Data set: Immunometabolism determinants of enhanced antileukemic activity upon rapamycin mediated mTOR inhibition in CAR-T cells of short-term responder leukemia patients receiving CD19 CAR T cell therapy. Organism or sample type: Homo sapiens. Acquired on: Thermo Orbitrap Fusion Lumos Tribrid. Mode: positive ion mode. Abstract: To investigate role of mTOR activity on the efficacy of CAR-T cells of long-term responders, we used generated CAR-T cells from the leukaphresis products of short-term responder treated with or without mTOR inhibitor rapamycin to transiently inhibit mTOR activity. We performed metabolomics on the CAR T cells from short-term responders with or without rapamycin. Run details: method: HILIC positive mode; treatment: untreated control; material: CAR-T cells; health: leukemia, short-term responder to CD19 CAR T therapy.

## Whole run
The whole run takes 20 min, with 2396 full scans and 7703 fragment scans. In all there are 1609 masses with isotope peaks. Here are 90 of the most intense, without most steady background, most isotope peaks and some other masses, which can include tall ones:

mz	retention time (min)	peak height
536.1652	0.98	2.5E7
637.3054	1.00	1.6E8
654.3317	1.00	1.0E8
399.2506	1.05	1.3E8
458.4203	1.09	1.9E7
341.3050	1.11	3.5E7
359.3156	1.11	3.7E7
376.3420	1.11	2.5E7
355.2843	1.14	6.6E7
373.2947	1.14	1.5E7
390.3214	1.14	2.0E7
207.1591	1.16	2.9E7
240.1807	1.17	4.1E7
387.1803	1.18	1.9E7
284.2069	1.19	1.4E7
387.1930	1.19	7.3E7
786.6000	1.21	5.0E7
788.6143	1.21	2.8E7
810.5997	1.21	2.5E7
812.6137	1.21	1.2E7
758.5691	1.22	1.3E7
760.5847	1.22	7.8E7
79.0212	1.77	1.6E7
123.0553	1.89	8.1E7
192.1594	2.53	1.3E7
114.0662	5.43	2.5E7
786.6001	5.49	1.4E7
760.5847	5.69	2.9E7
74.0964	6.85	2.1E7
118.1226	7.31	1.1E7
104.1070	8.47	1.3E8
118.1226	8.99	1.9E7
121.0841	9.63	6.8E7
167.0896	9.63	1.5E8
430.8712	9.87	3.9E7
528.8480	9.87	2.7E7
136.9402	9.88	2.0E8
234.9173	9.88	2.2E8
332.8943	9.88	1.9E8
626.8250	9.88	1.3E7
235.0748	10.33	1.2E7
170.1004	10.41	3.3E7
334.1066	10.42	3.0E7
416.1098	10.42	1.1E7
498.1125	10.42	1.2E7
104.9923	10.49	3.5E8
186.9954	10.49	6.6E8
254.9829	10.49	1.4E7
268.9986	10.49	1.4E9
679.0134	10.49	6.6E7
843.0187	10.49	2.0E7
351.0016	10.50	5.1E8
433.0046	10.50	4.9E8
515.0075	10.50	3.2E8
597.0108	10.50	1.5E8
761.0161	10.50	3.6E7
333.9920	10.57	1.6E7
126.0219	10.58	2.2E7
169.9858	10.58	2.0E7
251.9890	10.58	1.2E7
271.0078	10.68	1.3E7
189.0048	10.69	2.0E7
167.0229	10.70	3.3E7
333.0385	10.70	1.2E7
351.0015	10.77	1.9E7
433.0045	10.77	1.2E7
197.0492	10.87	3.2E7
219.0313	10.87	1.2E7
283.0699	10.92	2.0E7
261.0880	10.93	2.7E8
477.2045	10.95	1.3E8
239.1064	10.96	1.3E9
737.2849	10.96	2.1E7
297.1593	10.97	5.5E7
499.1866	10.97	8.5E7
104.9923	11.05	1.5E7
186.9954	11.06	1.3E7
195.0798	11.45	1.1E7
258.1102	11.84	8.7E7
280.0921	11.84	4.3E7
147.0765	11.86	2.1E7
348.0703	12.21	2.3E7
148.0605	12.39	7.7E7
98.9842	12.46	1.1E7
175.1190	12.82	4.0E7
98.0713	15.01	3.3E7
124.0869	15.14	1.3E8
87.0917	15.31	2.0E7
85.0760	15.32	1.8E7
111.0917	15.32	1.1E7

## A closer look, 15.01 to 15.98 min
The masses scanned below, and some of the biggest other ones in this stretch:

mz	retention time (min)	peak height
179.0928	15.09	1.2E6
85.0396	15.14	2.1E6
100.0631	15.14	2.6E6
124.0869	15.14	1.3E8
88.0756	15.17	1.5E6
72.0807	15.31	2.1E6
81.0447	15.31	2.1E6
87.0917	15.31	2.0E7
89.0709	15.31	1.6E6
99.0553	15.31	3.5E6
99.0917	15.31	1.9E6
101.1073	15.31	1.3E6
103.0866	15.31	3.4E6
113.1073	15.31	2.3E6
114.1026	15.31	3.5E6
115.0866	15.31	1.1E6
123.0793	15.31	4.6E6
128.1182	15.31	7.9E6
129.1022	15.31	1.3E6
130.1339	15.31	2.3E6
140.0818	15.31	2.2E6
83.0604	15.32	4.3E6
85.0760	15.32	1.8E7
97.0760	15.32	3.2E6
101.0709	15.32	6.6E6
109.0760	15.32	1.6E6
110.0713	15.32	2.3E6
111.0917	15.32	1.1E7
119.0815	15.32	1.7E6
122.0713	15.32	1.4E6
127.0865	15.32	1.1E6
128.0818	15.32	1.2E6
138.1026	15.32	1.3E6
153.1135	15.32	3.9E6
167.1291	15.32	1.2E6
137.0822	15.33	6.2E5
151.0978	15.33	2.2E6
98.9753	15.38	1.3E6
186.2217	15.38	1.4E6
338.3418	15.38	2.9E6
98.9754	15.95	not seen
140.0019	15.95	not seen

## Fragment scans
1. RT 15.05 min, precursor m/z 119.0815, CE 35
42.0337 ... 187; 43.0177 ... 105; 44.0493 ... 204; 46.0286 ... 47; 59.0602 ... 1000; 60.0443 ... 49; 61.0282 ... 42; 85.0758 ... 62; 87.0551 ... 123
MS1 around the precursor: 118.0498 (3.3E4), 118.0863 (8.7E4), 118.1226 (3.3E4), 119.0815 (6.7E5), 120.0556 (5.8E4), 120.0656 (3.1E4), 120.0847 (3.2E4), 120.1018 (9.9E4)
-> Composition C4H11N2O2+; not identified further. Estimated probability 1.00.
Annotated peaks: 42.0337: C2H4N+ loss of C2H7NO2 | 43.0177: C2H3O+ loss of C2H8N2O | 44.0493: C2H6N+ loss of C2H5NO2 | 46.0286: CH4NO+ loss of C3H7NO | 59.0602: C2H7N2+ loss of C2H4O2 | 60.0443: C2H6NO+ loss of C2H5NO | 61.0282: C2H5O2+ loss of C2H6N2 | 87.0551: C3H7N2O+ loss of CH4O

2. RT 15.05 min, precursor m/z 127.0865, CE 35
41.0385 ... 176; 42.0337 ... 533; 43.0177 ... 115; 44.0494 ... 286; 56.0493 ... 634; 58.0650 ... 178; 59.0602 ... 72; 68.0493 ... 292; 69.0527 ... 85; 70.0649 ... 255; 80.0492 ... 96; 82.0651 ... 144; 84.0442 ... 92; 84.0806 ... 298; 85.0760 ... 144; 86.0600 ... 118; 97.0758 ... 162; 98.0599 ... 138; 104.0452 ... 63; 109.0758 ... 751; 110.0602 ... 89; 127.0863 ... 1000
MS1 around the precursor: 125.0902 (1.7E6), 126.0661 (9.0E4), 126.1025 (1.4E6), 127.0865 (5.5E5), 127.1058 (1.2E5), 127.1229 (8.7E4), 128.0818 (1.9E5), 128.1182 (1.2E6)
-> C6H11N2O+; most likely C6H10N2O as [M+H]+. No structure assigned. Estimated probability 0.72.
Annotated peaks: 41.0385: C3H5+ loss of C3H6N2O | 42.0337: C2H4N+ loss of C4H7NO | 43.0177: C2H3O+ loss of C4H8N2 | 44.0494: C2H6N+ loss of C4H5NO | 56.0493: C3H6N+ loss of C3H5NO | 58.0650: C3H8N+ loss of C3H3NO | 59.0602: C2H7N2+ loss of C4H4O | 68.0493: C4H6N+ loss of C2H5NO | 70.0649: C4H8N+ loss of C2H3NO | 80.0492: C5H6N+ loss of CH5NO | 82.0651: C5H8N+ loss of CH3NO | 84.0442: C4H6NO+ loss of C2H5N | 84.0806: C5H10N+ loss of HNCO | 85.0760: C4H9N2+ loss of C2H2O | 86.0600: C4H8NO+ loss of C2H3N | 97.0758: C5H9N2+ loss of CH2O | 98.0599: C5H8NO+ loss of CH3N | 109.0758: C6H9N2+ loss of H2O | 110.0602: C6H8NO+ loss of NH3 | 127.0863: C6H11N2O+ (precursor)

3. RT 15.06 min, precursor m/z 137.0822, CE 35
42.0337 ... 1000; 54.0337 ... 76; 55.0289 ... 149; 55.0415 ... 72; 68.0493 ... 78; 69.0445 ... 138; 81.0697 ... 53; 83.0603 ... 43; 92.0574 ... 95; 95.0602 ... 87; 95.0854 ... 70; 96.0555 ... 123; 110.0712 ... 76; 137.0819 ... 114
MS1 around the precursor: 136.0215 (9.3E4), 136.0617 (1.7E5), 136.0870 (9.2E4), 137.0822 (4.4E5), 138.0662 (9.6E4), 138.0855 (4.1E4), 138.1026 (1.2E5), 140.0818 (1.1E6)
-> C6H9N4+; most likely C6H8N4 as [M+H]+. No structure assigned. Estimated probability 0.91.
Annotated peaks: 42.0337: C2H4N+ loss of C4H5N3 | 54.0337: C3H4N+ loss of C3H5N3 | 55.0289: C2H3N2+ loss of C4H6N2 | 68.0493: C4H6N+ loss of C2H3N3 | 69.0445: C3H5N2+ loss of C3H4N2 | 83.0603: C4H7N2+ loss of C2H2N2 | 95.0602: C5H7N2+ loss of CH2N2 | 96.0555: C4H6N3+ loss of C2H3N | 110.0712: C5H8N3+ loss of HCN | 137.0819: C6H9N4+ (precursor)

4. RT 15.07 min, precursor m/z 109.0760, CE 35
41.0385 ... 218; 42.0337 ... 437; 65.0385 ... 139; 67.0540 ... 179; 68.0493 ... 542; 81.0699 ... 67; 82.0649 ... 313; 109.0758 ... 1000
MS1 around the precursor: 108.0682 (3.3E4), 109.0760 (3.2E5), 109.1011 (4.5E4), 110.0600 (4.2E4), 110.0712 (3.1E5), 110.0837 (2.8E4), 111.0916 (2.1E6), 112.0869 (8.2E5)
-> Appears at about the same time as scan 2, and together they fit one molecule, C6H10N2O, as [M+H]+ there and [M+H-H2O]+ here. The ion is then C6H9N2+.
Annotated peaks: 41.0385: C3H5+ loss of C3H4N2 | 42.0337: C2H4N+ loss of C4H5N | 65.0385: C5H5+ loss of CH4N2 | 67.0540: C5H7+ loss of CH2N2 | 68.0493: C4H6N+ loss of C2H3N | 82.0649: C5H8N+ loss of HCN | 109.0758: C6H9N2+ (precursor)

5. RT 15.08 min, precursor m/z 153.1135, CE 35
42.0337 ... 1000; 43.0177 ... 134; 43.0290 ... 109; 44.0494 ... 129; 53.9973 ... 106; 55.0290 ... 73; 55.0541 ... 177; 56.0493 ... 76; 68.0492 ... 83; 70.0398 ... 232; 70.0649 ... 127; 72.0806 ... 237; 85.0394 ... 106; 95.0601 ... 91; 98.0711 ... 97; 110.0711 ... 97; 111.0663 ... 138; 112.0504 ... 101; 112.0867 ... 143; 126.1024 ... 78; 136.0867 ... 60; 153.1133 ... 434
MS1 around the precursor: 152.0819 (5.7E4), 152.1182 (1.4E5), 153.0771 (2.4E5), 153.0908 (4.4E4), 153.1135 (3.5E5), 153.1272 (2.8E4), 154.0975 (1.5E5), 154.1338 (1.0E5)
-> C7H13N4+; most likely C7H12N4 as [M+H]+. No structure assigned. Estimated probability 0.74.
Annotated peaks: 42.0337: C2H4N+ | 44.0494: C2H6N+ | 55.0290: C2H3N2+ loss of C5H10N2 | 55.0541: C4H7+ loss of C3H6N4 | 56.0493: C3H6N+ loss of C4H7N3 | 68.0492: C4H6N+ loss of C3H7N3 | 70.0649: C4H8N+ loss of C3H5N3 | 72.0806: C4H10N+ loss of C3H3N3 | 95.0601: C5H7N2+ loss of C2H6N2 | 98.0711: C4H8N3+ loss of C3H5N | 110.0711: C5H8N3+ loss of C2H5N | 111.0663: C4H7N4+ loss of C3H6 | 112.0867: C5H10N3+ loss of C2H3N | 126.1024: C6H12N3+ loss of HCN | 136.0867: C7H10N3+ loss of NH3 | 153.1133: C7H13N4+ (precursor)

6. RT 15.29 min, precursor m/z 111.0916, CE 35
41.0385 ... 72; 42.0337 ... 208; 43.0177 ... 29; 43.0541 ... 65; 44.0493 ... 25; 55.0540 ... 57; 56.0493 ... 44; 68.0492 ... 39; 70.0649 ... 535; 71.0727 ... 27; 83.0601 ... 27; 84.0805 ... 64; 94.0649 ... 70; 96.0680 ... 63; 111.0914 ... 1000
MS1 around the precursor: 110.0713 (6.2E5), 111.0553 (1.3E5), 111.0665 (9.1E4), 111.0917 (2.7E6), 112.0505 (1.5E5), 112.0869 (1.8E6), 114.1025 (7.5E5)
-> Composition C6H11N2+; not identified further. Estimated probability 1.00.
Annotated peaks: 41.0385: C3H5+ loss of C3H6N2 | 42.0337: C2H4N+ loss of C4H7N | 43.0541: C3H7+ loss of C3H4N2 | 44.0493: C2H6N+ loss of C4H5N | 55.0540: C4H7+ loss of C2H4N2 | 56.0493: C3H6N+ loss of C3H5N | 68.0492: C4H6N+ loss of C2H5N | 70.0649: C4H8N+ loss of C2H3N | 83.0601: C4H7N2+ loss of C2H4 | 84.0805: C5H10N+ loss of HCN | 94.0649: C6H8N+ loss of NH3 | 111.0914: C6H11N2+ (precursor)

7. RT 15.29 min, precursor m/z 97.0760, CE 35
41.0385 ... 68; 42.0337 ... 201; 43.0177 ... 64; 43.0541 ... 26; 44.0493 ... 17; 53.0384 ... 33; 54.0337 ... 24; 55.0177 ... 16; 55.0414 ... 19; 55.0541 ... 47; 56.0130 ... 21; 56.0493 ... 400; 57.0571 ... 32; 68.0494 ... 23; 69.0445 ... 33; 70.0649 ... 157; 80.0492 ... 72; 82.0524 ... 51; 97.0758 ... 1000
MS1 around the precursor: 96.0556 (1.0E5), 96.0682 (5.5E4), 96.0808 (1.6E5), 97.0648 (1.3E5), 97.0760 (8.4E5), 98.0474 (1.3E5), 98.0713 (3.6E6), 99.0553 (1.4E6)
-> Composition C5H9N2+; not identified further. Estimated probability 1.00.
Annotated peaks: 41.0385: C3H5+ loss of C2H4N2 | 42.0337: C2H4N+ loss of C3H5N | 43.0541: C3H7+ loss of C2H2N2 | 44.0493: C2H6N+ loss of C3H3N | 53.0384: C4H5+ loss of CH4N2 | 54.0337: C3H4N+ loss of C2H5N | 55.0541: C4H7+ loss of CH2N2 | 56.0493: C3H6N+ loss of C2H3N | 68.0494: C4H6N+ loss of CH3N | 69.0445: C3H5N2+ loss of C2H4 | 70.0649: C4H8N+ loss of HCN | 80.0492: C5H6N+ loss of NH3 | 97.0758: C5H9N2+ (precursor)

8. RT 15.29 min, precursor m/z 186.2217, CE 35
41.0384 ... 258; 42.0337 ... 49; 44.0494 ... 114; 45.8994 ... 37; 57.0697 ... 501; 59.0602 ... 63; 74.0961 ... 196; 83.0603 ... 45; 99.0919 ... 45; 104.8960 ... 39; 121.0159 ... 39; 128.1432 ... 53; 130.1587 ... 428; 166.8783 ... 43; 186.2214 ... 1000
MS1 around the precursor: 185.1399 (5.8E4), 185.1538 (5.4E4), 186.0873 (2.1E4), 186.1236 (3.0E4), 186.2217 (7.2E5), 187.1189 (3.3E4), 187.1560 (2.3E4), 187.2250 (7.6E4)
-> Composition C12H28N+; not identified further. Estimated probability 1.00. Class: Organonitrogen compounds.
Annotated peaks: 41.0384: C3H5+ | 44.0494: C2H6N+ | 57.0697: C4H9+ | 74.0961: C4H12N+ | 128.1432: C8H18N+ loss of C4H10 | 130.1587: C8H20N+ loss of C4H8 | 186.2214: C12H28N+ (precursor)

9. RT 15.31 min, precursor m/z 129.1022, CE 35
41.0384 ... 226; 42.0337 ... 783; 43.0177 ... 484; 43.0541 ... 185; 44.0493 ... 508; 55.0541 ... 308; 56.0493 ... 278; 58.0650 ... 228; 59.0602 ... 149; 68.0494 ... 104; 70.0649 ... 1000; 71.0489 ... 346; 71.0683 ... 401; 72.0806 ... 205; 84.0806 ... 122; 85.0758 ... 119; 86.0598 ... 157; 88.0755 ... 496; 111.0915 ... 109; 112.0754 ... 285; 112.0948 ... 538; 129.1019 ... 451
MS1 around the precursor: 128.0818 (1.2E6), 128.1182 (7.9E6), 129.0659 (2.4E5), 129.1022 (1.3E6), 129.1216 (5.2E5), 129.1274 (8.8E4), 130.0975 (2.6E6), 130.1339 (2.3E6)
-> Composition C6H13N2O+; not identified further. Estimated probability 0.99.
Annotated peaks: 41.0384: C3H5+ loss of C3H8N2O | 42.0337: C2H4N+ loss of C4H9NO | 43.0177: C2H3O+ loss of C4H10N2 | 43.0541: C3H7+ loss of C3H6N2O | 44.0493: C2H6N+ loss of C4H7NO | 55.0541: C4H7+ loss of C2H6N2O | 56.0493: C3H6N+ loss of C3H7NO | 58.0650: C3H8N+ loss of C3H5NO | 59.0602: C2H7N2+ loss of C4H6O | 68.0494: C4H6N+ loss of C2H7NO | 70.0649: C4H8N+ loss of C2H5NO | 71.0489: C4H7O+ loss of C2H6N2 | 72.0806: C4H10N+ loss of C2H3NO | 84.0806: C5H10N+ loss of CH3NO | 85.0758: C4H9N2+ loss of C2H4O | 86.0598: C4H8NO+ loss of C2H5N | 88.0755: C4H10NO+ loss of C2H3N | 111.0915: C6H11N2+ loss of H2O | 112.0754: C6H10NO+ loss of NH3 | 129.1019: C6H13N2O+ (precursor)

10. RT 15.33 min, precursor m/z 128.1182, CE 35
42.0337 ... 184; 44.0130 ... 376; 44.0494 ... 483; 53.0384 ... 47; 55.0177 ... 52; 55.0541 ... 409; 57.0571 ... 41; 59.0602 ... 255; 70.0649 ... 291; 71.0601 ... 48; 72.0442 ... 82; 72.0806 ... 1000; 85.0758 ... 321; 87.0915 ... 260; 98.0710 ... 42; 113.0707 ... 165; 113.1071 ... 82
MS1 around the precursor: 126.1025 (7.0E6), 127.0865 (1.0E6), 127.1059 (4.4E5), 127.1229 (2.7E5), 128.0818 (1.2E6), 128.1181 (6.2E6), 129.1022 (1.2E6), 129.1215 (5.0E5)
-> Composition C6H14N3+; not identified further. Estimated probability 0.95.
Structure candidates for C6H13N3 [M+H]+, most likely first: 5-methyl-3-propan-2-yl-2,3-dihydro-1H-1,2,4-triazole, CC1=NC(C(C)C)NN1: 0.16 | CC1=NC(C)C(C)NN1 (in silico): 0.09 | none of these: 0.75
Annotated peaks: 42.0337: C2H4N+ loss of C4H10N2 | 44.0494: C2H6N+ loss of C4H8N2 | 53.0384: C4H5+ loss of C2H9N3 | 55.0541: C4H7+ loss of C2H7N3 | 59.0602: C2H7N2+ loss of C4H7N | 70.0649: C4H8N+ loss of C2H6N2 | 71.0601: C3H7N2+ loss of C3H7N | 72.0806: C4H10N+ loss of C2H4N2 | 85.0758: C4H9N2+ loss of C2H5N | 87.0915: C4H11N2+ loss of C2H3N | 98.0710: C4H8N3+ loss of C2H6

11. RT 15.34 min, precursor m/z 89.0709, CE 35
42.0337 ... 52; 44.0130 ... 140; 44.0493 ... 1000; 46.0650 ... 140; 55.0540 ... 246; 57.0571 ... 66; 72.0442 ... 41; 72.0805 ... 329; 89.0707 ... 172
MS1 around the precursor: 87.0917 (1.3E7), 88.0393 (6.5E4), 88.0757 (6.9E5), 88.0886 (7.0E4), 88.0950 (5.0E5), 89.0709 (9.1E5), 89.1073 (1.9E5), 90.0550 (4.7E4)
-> C3H9N2O+; most likely C3H8N2O as [M+H]+. No structure assigned. Estimated probability 0.99.
Annotated peaks: 42.0337: C2H4N+ loss of CH5NO | 44.0130: CH2NO+ loss of C2H7N | 44.0493: C2H6N+ loss of CH3NO | 46.0650: C2H8N+ loss of HNCO | 72.0442: C3H6NO+ loss of NH3 | 89.0707: C3H9N2O+ (precursor)

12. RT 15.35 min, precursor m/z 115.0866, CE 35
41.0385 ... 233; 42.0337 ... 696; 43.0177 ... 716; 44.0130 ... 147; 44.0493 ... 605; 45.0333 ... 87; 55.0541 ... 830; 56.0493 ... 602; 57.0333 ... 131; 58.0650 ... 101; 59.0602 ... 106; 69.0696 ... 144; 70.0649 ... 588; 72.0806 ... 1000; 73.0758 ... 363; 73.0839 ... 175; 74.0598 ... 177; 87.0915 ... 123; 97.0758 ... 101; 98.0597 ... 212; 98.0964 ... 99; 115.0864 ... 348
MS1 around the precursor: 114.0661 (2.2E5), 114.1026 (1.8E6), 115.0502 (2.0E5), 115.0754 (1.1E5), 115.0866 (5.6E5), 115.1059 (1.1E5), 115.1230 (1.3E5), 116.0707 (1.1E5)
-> C5H11N2O+; most likely C5H10N2O as [M+H]+. No structure assigned. Estimated probability 0.94.
Annotated peaks: 41.0385: C3H5+ loss of C2H6N2O | 42.0337: C2H4N+ loss of C3H7NO | 43.0177: C2H3O+ loss of C3H8N2 | 44.0130: CH2NO+ loss of C4H9N | 44.0493: C2H6N+ loss of C3H5NO | 45.0333: C2H5O+ loss of C3H6N2 | 55.0541: C4H7+ loss of CH4N2O | 56.0493: C3H6N+ loss of C2H5NO | 57.0333: C3H5O+ loss of C2H6N2 | 58.0650: C3H8N+ loss of C2H3NO | 59.0602: C2H7N2+ loss of C3H4O | 70.0649: C4H8N+ loss of CH3NO | 72.0806: C4H10N+ loss of HNCO | 73.0758: C3H9N2+ loss of C2H2O | 74.0598: C3H8NO+ loss of C2H3N | 87.0915: C4H11N2+ loss of CO | 97.0758: C5H9N2+ loss of H2O | 98.0597: C5H8NO+ loss of NH3 | 115.0864: C5H11N2O+ (precursor)

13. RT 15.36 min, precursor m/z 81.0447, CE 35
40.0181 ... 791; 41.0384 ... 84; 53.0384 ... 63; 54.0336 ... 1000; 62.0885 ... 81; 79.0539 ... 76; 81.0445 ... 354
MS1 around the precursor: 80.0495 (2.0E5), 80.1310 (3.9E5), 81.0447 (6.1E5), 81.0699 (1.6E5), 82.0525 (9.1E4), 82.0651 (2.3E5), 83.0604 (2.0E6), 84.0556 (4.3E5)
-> Composition C4H5N2+; not identified further. Estimated probability 1.00.
Annotated peaks: 40.0181: C2H2N+ loss of C2H3N | 41.0384: C3H5+ loss of CN2 | 54.0336: C3H4N+ loss of HCN | 81.0445: C4H5N2+ (precursor)

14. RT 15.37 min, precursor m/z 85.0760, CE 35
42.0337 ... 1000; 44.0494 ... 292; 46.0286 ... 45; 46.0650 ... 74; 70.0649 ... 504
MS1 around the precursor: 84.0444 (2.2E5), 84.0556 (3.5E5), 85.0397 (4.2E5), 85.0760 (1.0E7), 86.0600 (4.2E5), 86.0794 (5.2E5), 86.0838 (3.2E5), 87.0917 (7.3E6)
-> Composition C4H9N2+; not identified further. Estimated probability 0.96.
Annotated peaks: 42.0337: C2H4N+ loss of C2H5N | 44.0494: C2H6N+ loss of C2H3N | 46.0650: C2H8N+ loss of C2HN

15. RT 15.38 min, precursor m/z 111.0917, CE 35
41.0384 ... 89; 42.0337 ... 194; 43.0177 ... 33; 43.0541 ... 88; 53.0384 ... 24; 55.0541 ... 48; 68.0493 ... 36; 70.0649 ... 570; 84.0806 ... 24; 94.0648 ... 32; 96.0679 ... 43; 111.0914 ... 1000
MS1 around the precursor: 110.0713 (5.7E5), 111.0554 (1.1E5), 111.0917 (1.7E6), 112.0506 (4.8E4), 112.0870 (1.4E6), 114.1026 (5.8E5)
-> Composition C6H11N2+; not identified further. Estimated probability 1.00.
Annotated peaks: 41.0384: C3H5+ loss of C3H6N2 | 42.0337: C2H4N+ loss of C4H7N | 43.0541: C3H7+ loss of C3H4N2 | 53.0384: C4H5+ loss of C2H6N2 | 55.0541: C4H7+ loss of C2H4N2 | 68.0493: C4H6N+ loss of C2H5N | 70.0649: C4H8N+ loss of C2H3N | 84.0806: C5H10N+ loss of HCN | 94.0648: C6H8N+ loss of NH3 | 111.0914: C6H11N2+ (precursor)

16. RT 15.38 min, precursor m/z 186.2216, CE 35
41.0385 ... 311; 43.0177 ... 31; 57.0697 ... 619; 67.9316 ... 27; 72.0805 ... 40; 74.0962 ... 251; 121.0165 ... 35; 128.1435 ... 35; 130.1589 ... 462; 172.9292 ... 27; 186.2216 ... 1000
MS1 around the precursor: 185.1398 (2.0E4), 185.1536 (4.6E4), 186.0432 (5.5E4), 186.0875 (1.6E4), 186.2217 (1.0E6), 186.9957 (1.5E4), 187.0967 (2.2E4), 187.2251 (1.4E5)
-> Composition C12H28N+; not identified further. Estimated probability 1.00.
Annotated peaks: 41.0385: C3H5+ | 57.0697: C4H9+ | 72.0805: C4H10N+ | 74.0962: C4H12N+ | 128.1435: C8H18N+ loss of C4H10 | 130.1589: C8H20N+ loss of C4H8 | 186.2216: C12H28N+ (precursor)

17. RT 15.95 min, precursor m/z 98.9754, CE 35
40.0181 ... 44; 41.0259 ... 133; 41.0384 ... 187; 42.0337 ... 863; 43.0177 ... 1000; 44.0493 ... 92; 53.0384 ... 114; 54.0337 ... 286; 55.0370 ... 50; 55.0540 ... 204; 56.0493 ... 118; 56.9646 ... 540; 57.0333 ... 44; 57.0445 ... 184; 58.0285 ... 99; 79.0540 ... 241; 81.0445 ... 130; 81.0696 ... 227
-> Neutral losses: C2H2O to 56.9646.

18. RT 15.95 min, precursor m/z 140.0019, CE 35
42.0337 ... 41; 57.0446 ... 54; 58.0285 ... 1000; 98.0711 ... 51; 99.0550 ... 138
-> Fragments with one fitting formula: 58.0285 C2H4NO+.

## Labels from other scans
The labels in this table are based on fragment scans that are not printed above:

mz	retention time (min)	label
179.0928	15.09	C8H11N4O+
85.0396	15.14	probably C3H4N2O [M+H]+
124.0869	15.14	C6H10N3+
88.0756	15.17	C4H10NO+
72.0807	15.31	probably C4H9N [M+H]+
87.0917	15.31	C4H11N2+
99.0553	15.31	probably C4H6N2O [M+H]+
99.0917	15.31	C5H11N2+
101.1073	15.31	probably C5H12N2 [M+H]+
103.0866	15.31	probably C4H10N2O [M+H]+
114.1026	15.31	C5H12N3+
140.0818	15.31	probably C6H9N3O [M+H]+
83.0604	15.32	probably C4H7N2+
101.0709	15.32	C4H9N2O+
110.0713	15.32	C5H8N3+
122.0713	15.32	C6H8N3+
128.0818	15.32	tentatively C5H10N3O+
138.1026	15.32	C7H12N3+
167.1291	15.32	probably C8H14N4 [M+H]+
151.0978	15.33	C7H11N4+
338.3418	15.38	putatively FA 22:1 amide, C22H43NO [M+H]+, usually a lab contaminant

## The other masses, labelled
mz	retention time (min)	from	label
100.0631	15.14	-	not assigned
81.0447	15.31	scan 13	C4H5N2+
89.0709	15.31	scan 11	probably C3H8N2O [M+H]+
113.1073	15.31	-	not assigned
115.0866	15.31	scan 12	probably C5H10N2O [M+H]+
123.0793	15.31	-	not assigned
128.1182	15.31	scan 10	C6H14N3+
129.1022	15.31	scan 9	C6H13N2O+
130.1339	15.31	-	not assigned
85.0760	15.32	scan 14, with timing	probably [M+H-H2O]+ of the molecule that gives 103.0866 (C4H10N2O)
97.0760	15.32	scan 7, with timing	probably [M+H-H2O]+ of the molecule that gives 115.0866 (C5H10N2O)
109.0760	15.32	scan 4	C6H9N2+
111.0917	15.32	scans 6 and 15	C6H11N2+
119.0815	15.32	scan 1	C4H11N2O2+
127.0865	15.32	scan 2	probably C6H10N2O [M+H]+
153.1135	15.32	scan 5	probably C7H12N4 [M+H]+
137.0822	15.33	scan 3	probably C6H8N4 [M+H]+
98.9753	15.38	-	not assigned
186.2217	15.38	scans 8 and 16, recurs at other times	C12H28N+ (perhaps background, or a peak's tail)
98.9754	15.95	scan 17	not assigned
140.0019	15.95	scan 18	not assigned

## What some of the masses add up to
- At 15.31 min, 2 masses probably come from one molecule, C5H10N2O: 115.0866 [M+H]+ and 97.0760 [M+H-H2O]+.
- At 15.31 min, 2 masses probably come from one molecule, C4H10N2O: 103.0866 [M+H]+ and 85.0760 [M+H-H2O]+.